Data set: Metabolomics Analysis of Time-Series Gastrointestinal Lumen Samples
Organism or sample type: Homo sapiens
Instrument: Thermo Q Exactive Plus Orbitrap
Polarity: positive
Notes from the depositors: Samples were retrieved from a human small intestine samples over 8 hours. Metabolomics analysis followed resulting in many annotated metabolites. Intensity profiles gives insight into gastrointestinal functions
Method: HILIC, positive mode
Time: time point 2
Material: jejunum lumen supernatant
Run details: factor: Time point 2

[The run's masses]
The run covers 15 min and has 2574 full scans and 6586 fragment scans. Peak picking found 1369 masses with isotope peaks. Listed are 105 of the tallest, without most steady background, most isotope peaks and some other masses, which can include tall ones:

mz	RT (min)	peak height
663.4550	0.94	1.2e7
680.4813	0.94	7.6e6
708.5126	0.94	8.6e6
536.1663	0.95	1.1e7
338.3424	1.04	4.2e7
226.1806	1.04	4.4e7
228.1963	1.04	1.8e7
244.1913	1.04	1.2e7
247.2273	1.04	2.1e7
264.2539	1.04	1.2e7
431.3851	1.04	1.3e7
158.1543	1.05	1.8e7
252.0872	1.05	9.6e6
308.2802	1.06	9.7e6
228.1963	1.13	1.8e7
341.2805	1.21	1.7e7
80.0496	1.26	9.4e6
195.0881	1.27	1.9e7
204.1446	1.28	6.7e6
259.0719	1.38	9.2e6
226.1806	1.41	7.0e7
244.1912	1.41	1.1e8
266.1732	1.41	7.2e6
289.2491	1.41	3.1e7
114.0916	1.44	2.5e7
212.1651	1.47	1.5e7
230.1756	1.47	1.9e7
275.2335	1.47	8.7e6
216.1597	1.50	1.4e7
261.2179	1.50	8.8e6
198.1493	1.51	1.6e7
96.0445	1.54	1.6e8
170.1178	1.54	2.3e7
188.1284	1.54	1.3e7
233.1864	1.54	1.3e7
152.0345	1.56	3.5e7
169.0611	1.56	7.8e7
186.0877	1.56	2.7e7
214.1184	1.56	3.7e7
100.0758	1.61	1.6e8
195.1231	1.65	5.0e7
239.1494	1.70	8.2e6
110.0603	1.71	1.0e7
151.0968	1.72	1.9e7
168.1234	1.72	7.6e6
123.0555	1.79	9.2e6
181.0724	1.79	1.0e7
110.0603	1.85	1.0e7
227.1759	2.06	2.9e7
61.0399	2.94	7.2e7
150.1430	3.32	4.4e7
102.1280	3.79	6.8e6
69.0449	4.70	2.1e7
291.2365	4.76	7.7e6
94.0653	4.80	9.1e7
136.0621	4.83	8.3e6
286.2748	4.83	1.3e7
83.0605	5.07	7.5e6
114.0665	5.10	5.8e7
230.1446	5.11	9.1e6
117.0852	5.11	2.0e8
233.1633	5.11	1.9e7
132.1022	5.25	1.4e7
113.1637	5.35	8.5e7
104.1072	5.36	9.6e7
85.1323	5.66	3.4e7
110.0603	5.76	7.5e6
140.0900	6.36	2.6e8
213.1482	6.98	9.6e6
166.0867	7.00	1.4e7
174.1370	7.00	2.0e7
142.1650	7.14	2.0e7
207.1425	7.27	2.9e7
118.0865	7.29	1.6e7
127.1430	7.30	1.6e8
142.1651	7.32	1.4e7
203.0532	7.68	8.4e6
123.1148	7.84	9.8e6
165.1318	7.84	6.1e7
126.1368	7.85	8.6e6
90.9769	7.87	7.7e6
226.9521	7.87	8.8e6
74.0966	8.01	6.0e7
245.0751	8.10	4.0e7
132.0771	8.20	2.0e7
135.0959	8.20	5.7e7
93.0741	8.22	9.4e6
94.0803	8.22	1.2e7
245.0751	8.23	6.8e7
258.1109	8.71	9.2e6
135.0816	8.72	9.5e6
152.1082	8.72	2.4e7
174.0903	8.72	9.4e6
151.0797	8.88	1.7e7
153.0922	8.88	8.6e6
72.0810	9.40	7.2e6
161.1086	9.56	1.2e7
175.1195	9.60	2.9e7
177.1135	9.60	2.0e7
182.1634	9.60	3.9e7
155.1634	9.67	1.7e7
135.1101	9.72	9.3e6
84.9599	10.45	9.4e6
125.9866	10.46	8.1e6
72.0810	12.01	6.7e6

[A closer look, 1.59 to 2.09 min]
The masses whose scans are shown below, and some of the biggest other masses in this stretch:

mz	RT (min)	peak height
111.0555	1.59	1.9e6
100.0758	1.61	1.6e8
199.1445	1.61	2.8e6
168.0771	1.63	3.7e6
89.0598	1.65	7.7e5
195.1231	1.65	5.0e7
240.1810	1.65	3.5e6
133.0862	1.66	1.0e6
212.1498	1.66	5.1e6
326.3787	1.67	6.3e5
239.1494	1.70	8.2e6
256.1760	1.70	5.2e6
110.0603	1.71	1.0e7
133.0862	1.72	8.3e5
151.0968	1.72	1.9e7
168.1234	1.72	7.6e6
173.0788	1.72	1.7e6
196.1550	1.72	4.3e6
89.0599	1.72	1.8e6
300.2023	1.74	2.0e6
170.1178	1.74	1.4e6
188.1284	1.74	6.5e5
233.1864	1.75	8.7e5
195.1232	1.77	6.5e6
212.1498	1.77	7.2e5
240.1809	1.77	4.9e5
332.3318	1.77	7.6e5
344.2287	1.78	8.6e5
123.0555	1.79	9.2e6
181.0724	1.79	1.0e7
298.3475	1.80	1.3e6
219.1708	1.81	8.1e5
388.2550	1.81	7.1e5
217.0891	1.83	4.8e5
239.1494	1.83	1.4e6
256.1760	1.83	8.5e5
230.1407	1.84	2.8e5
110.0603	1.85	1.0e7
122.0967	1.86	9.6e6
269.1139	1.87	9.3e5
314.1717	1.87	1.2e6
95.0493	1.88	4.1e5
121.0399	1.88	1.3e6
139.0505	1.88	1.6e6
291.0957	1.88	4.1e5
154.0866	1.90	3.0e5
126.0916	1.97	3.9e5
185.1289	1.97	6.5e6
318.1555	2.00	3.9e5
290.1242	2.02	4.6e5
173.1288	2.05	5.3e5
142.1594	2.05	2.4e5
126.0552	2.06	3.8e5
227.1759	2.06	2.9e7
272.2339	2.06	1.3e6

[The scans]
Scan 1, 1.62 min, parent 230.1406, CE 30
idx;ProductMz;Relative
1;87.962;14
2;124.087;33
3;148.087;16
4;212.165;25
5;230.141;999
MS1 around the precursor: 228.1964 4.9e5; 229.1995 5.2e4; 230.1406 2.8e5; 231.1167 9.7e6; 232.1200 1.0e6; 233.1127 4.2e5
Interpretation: Best ion formula, uncertain: C12H16N5+. This scan alone may not settle the call. (p = 0.76)

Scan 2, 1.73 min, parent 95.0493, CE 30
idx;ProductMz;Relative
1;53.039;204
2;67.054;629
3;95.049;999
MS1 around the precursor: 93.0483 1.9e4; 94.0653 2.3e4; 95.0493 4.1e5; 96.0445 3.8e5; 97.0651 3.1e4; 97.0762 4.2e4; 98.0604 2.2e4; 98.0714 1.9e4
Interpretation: Neutral losses: CO to 67.054, C2H2O to 53.039. Fragment formulas: 67.054 C5H7+, 53.039 C4H5+. Ion C6H7O+, likely [M+H]+ of C6H6O; structure open. (p = 0.86).
Possible structures for C6H6O [M+H]+ (probability): Phenol, Oc1ccccc1: 41%; bicyclo[2.2.0]hex-5-en-2-one, O=C1CC2C=CC12: 4%; not listed: 55%

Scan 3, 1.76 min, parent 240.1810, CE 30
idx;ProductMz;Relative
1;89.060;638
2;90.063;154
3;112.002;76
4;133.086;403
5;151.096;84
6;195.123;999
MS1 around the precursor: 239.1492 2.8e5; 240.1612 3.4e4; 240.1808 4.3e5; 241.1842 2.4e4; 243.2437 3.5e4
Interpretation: Neutral losses: C2H7N to 195.123. Fragments: 195.123 C8H19O5+, 89.060 C4H9O2+. [M+NH4]+ of C10H22O5, probably 3,6,9,12-Tetraoxatetradecan-1-ol, CCOCCOCCOCCOCCO. (p = 0.72).
Possible structures for C10H22O5 [M+NH4]+ (probability): 3,6,9,12-Tetraoxatetradecan-1-ol, CCOCCOCCOCCOCCO: 72%; not listed: 28%

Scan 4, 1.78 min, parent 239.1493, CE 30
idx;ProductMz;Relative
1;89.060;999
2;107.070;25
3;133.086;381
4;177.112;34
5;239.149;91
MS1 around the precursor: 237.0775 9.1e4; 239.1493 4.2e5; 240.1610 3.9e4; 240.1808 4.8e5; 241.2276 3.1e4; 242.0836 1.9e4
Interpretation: Peaks explained: 133.086 C6H13O3+, 89.060 C4H9O2+. [M+H]+ of C10H22O6, probably pentaethylene glycol, OCCOCCOCCOCCOCCO. (p = 0.90). Class: Organooxygen compounds.
Possible structures for C10H22O6 [M+H]+ (probability): pentaethylene glycol, OCCOCCOCCOCCOCCO: 90%; not listed: 10%

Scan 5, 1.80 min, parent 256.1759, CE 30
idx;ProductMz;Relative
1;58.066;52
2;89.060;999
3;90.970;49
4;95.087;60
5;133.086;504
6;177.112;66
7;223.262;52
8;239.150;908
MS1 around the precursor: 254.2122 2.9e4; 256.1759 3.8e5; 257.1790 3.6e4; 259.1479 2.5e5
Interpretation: Elutes with scan 4, and the two masses fit one molecule, C10H22O6, as [M+H]+ there and [M+NH4]+ here. Fragments: 239.150 C10H23O6+, 177.112 C8H17O4+, 133.086 C6H13O3+, 95.087 C7H11+, 89.060 C4H9O2+. C10H22O6, seen as [M+NH4]+; assigned to pentaethylene glycol, OCCOCCOCCOCCOCCO. (p = 0.90).
Possible structures for C10H22O6 [M+NH4]+ (probability): pentaethylene glycol, OCCOCCOCCOCCOCCO: 90%; not listed: 10%

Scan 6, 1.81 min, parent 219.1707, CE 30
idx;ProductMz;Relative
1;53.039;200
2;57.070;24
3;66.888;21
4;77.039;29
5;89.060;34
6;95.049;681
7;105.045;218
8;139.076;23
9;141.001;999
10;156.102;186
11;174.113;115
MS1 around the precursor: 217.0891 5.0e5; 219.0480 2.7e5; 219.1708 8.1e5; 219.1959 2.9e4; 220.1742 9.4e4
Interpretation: Neutral losses: C2H7N to 174.113. Best ion formula, uncertain: C10H23N2O3+. This spectrum alone may not be enough to confirm it.

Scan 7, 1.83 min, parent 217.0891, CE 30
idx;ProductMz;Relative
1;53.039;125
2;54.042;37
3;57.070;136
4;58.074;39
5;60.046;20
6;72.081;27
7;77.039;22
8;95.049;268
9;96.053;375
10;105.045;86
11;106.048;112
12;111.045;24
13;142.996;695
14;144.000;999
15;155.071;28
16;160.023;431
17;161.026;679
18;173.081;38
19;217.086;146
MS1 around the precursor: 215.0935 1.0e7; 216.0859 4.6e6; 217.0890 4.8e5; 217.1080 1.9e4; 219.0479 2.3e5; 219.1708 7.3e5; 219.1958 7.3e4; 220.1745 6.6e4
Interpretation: Probably not a sample metabolite as such: magnesium adduct ion, MgC4H16N3O4Na+. (p = 0.55)

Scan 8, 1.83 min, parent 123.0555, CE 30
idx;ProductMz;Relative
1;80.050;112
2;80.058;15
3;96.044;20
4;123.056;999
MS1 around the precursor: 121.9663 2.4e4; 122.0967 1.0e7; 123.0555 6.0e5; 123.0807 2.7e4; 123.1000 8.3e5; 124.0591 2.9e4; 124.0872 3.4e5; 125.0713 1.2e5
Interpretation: Neutral losses: HNCO to 80.050. Assigned ions: 96.044 C5H6NO+, 80.050 C5H6N+. [M+H]+ of C6H6N2O; best candidate, uncertain: Nicotinamide, NC(=O)c1cccnc1. (p = 0.52) The spectrum may be mixed.
Possible structures for C6H6N2O [M+H]+ (probability): Nicotinamide, NC(=O)c1cccnc1: 52%; Isonicotinamide, NC(=O)c1ccncc1: 16%; not listed: 32%

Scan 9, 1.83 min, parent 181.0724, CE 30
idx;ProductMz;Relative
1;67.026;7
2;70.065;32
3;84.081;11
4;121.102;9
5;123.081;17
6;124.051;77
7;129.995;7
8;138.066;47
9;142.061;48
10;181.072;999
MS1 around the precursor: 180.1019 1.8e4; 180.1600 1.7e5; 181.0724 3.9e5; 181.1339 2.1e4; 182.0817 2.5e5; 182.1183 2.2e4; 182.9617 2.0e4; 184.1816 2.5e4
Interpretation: Neutral losses: HNCO to 138.066. Assigned product ions: 142.061 C5H8N3O2+, 138.066 C6H8N3O+, 124.051 C5H6N3O+, 70.065 C4H8N+. [M+H]+ of C7H8N4O2, probably Theophylline, Cn1c(=O)c2[nH]cnc2n(C)c1=O. (p = 0.71). Class: Imidazopyrimidines.
Possible structures for C7H8N4O2 [M+H]+ (probability): Theophylline, Cn1c(=O)c2[nH]cnc2n(C)c1=O: 71%; Paraxanthine, Cn1c(O)nc2ncn(C)c2c1=O: 9%; 1,9-dimethyl-3H-purine-2,6-dione, Cn1c(=O)[nH]c2c(ncn2C)c1=O: 4%; not listed: 16%

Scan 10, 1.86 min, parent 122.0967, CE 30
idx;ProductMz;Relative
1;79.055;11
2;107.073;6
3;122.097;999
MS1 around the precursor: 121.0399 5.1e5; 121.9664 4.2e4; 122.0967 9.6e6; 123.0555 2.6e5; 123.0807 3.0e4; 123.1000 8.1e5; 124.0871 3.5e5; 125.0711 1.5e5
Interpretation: Ion C8H12N+, likely [M+H]+ of C8H11N; structure open. This scan alone may not settle the call. (p = 0.72).
Possible structures for C8H11N [M+H]+ (probability): 2,4,6-Trimethylpyridine, Cc1cc(C)nc(C)c1: 37%; 2,6-Xylidine, Cc1cccc(C)c1N: 7%; not listed: 56%

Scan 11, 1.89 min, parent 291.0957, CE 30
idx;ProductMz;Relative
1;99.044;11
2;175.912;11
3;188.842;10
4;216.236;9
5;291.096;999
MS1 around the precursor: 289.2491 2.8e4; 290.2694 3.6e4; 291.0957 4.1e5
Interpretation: Composition C12H16N2NaO5+; not identified further. Another ion of the same compound would help confirm this.

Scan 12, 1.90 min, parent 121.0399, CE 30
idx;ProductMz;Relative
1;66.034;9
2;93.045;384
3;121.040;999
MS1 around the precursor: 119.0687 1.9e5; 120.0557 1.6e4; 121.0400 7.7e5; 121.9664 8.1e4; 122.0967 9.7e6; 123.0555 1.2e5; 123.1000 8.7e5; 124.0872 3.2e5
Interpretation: Composition C6H5N2O+; not identified further. (p = 1.00).
Possible structures for C6H4N2O [M+H]+ (probability): 2-formylpyrrole-1-carbonitrile, N#Cn1cccc1C=O: 4%; pyrrolo[1,2-a]imidazol-5-one, O=C1C=Cc2nccn21: 4%; 5-formyl-1H-pyrrole-2-carbonitrile, N#Cc1ccc(C=O)[nH]1: 4%; not listed: 88%

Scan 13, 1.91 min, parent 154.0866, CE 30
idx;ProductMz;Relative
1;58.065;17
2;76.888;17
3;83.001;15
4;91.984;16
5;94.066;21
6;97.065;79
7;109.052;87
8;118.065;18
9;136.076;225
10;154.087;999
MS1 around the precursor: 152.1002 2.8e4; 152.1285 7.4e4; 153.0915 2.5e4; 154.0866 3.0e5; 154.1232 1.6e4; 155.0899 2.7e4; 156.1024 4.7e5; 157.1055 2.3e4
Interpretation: Peaks explained: 136.076 C8H10NO+, 118.065 C8H8N+, 97.065 C6H9O+, 94.066 C6H8N+. Ion C8H12NO2+, likely [M+H]+ of C8H11NO2; structure open. (p = 0.95).
Possible structures for C8H11NO2 [M+H]+ (probability): 4-(2-hydroxyethylamino)phenol, OCCNc1ccc(O)cc1: 32%; not listed: 68%

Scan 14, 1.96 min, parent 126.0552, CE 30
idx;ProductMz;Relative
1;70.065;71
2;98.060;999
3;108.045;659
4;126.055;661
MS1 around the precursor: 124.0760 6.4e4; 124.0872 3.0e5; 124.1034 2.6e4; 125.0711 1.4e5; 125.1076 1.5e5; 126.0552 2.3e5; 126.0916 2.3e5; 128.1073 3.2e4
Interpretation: Assigned product ions: 108.045 C6H6NO+, 98.060 C5H8NO+, 70.065 C4H8N+. Composition C6H8NO2+; not identified further. (p = 0.99)

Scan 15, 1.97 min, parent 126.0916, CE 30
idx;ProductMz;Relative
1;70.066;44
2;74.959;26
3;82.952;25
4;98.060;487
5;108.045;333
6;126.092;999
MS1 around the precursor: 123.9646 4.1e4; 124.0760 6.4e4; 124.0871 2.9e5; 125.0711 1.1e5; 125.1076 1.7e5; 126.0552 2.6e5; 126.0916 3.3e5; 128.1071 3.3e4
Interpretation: Neutral losses: C2H4 to 98.060. Fragment formulas: 98.060 C5H8NO+, 70.066 C4H8N+. Best ion formula, uncertain: C7H12NO+. May be an in-source fragment. (p = 0.90)

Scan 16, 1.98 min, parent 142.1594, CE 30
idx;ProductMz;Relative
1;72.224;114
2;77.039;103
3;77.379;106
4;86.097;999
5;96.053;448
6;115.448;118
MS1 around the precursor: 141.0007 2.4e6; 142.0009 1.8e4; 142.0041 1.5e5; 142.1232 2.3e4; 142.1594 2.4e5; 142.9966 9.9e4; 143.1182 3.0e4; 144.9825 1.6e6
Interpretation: Neutral losses: C4H8 to 86.097. Composition C9H20N+; not identified further. (p = 1.00)

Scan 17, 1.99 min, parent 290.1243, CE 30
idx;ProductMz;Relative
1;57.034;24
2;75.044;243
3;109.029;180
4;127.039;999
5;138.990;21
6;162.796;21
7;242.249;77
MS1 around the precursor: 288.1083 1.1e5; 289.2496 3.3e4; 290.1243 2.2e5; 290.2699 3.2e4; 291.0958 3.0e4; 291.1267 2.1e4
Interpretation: Assigned product ions: 127.039 C6H7O3+, 75.044 C3H7O2+. Composition C12H20NO7+; not identified further. (p = 0.95)

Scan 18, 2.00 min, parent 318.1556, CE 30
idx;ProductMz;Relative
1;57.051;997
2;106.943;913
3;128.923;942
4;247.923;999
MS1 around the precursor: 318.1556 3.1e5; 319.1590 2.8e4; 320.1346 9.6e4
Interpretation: Best ion formula, uncertain: C14H24NO7+. May be an in-source fragment.

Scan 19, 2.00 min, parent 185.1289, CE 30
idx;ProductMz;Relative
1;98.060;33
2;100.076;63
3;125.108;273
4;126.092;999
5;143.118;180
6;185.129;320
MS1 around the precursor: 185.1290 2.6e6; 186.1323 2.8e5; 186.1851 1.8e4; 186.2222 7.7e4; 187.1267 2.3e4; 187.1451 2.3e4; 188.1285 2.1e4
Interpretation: Peaks explained: 126.092 C7H12NO+, 125.108 C7H13N2+. Composition C9H17N2O2+; not identified further. (p = 1.00) Class: Pyrrolidines.

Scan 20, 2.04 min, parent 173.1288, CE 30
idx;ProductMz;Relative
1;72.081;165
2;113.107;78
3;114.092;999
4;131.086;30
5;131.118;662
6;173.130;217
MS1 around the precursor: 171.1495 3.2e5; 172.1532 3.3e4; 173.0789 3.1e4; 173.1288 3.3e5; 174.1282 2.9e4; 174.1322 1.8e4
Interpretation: Losses: C2H2O (ketene) to 131.118. C8H16N2O2, seen as [M+H]+. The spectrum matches N-(4-acetamidobutyl)acetamide, C(CCNC(C)=O)CNC(C)=O (MSI level 2).

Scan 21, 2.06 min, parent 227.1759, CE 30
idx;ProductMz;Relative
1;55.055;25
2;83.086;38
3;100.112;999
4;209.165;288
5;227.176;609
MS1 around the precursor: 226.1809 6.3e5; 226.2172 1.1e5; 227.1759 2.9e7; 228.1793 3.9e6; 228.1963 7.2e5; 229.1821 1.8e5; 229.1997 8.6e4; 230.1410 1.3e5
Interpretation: Fragments: 209.165 C12H21N2O+, 100.112 C6H14N+. Composition C12H23N2O2+; not identified further. (p = 1.00)

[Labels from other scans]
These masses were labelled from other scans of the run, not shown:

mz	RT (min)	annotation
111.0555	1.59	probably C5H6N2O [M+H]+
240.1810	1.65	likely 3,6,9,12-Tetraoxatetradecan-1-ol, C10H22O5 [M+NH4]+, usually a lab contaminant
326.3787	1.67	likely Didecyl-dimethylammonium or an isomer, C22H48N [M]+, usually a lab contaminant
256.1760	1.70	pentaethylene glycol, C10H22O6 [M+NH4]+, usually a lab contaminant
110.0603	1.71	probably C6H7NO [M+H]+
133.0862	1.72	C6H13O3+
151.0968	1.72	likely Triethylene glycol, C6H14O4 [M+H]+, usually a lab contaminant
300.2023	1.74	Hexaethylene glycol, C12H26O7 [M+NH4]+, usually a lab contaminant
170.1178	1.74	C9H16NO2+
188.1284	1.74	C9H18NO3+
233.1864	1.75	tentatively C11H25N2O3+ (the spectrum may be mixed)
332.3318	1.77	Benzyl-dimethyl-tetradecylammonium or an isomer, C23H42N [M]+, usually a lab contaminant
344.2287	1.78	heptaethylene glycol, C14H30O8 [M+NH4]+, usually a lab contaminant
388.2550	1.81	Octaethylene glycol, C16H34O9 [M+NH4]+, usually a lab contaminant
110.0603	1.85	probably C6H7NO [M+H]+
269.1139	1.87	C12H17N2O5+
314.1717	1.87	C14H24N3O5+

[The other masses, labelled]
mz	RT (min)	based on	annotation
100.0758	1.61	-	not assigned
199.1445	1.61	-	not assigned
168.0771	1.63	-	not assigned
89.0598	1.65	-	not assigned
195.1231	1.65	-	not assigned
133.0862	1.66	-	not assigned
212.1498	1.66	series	probably an ethoxylated polymer, one of a series 44.026 Da apart in neutral mass
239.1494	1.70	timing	probably [M+H]+ of the molecule that gives 256.1760 (pentaethylene glycol), usually a lab contaminant
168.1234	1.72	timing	probably [M+NH4]+ of the molecule that gives 151.0968 (likely Triethylene glycol), usually a lab contaminant
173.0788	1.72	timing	probably [M+Na]+ of the molecule that gives 151.0968 (likely Triethylene glycol), usually a lab contaminant
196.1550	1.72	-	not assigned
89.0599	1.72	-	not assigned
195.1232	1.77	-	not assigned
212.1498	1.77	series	probably an ethoxylated polymer, one of a series 44.026 Da apart in neutral mass
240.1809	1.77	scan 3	likely 3,6,9,12-Tetraoxatetradecan-1-ol, C10H22O5 [M+NH4]+, usually a lab contaminant
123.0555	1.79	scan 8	tentatively Nicotinamide, C6H6N2O [M+H]+ (the spectrum may be mixed)
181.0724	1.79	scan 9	likely Theophylline, C7H8N4O2 [M+H]+
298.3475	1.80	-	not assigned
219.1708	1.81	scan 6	tentatively C10H23N2O3+
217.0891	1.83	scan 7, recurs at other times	probably a magnesium adduct ion (perhaps background, or a peak's tail)
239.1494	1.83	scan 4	likely pentaethylene glycol, C10H22O6 [M+H]+, usually a lab contaminant
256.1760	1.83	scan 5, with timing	probably [M+NH4]+ of the molecule that gives 239.1494 (likely pentaethylene glycol), usually a lab contaminant
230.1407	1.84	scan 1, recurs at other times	tentatively C12H16N5+ (perhaps background, or a peak's tail)
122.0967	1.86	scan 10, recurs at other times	probably C8H11N [M+H]+ (perhaps background, or a peak's tail)
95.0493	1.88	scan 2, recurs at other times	probably C6H6O [M+H]+ (perhaps background, or a peak's tail)
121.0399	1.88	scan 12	C6H5N2O+
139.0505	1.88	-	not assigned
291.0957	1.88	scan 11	probably C12H16N2NaO5+
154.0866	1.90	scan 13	probably C8H11NO2 [M+H]+
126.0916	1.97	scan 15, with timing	C7H12NO+, probably an in-source fragment of the molecule that gives 185.1289 (C9H17N2O2+)
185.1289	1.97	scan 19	C9H17N2O2+
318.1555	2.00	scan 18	tentatively C14H24NO7+
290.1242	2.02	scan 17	C12H20NO7+
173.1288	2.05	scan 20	putatively N-(4-acetamidobutyl)acetamide, C8H16N2O2 [M+H]+
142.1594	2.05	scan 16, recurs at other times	C9H20N+ (perhaps background, or a peak's tail)
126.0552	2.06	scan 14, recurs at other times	C6H8NO2+ (perhaps background, or a peak's tail)
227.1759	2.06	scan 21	C12H23N2O2+
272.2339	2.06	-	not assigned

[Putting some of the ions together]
- At 1.70 min, 2 masses probably come from one molecule, pentaethylene glycol (C10H22O6), usually a lab contaminant: 256.1760 [M+NH4]+ and 239.1494 [M+H]+.
- At 1.72 min, 3 masses probably come from one molecule, likely Triethylene glycol (C6H14O4), usually a lab contaminant: 151.0968 [M+H]+, 173.0788 [M+Na]+ and 168.1234 [M+NH4]+.
- At 1.83 min, 2 masses probably come from one molecule, likely pentaethylene glycol (C10H22O6), usually a lab contaminant: 239.1494 [M+H]+ and 256.1760 [M+NH4]+.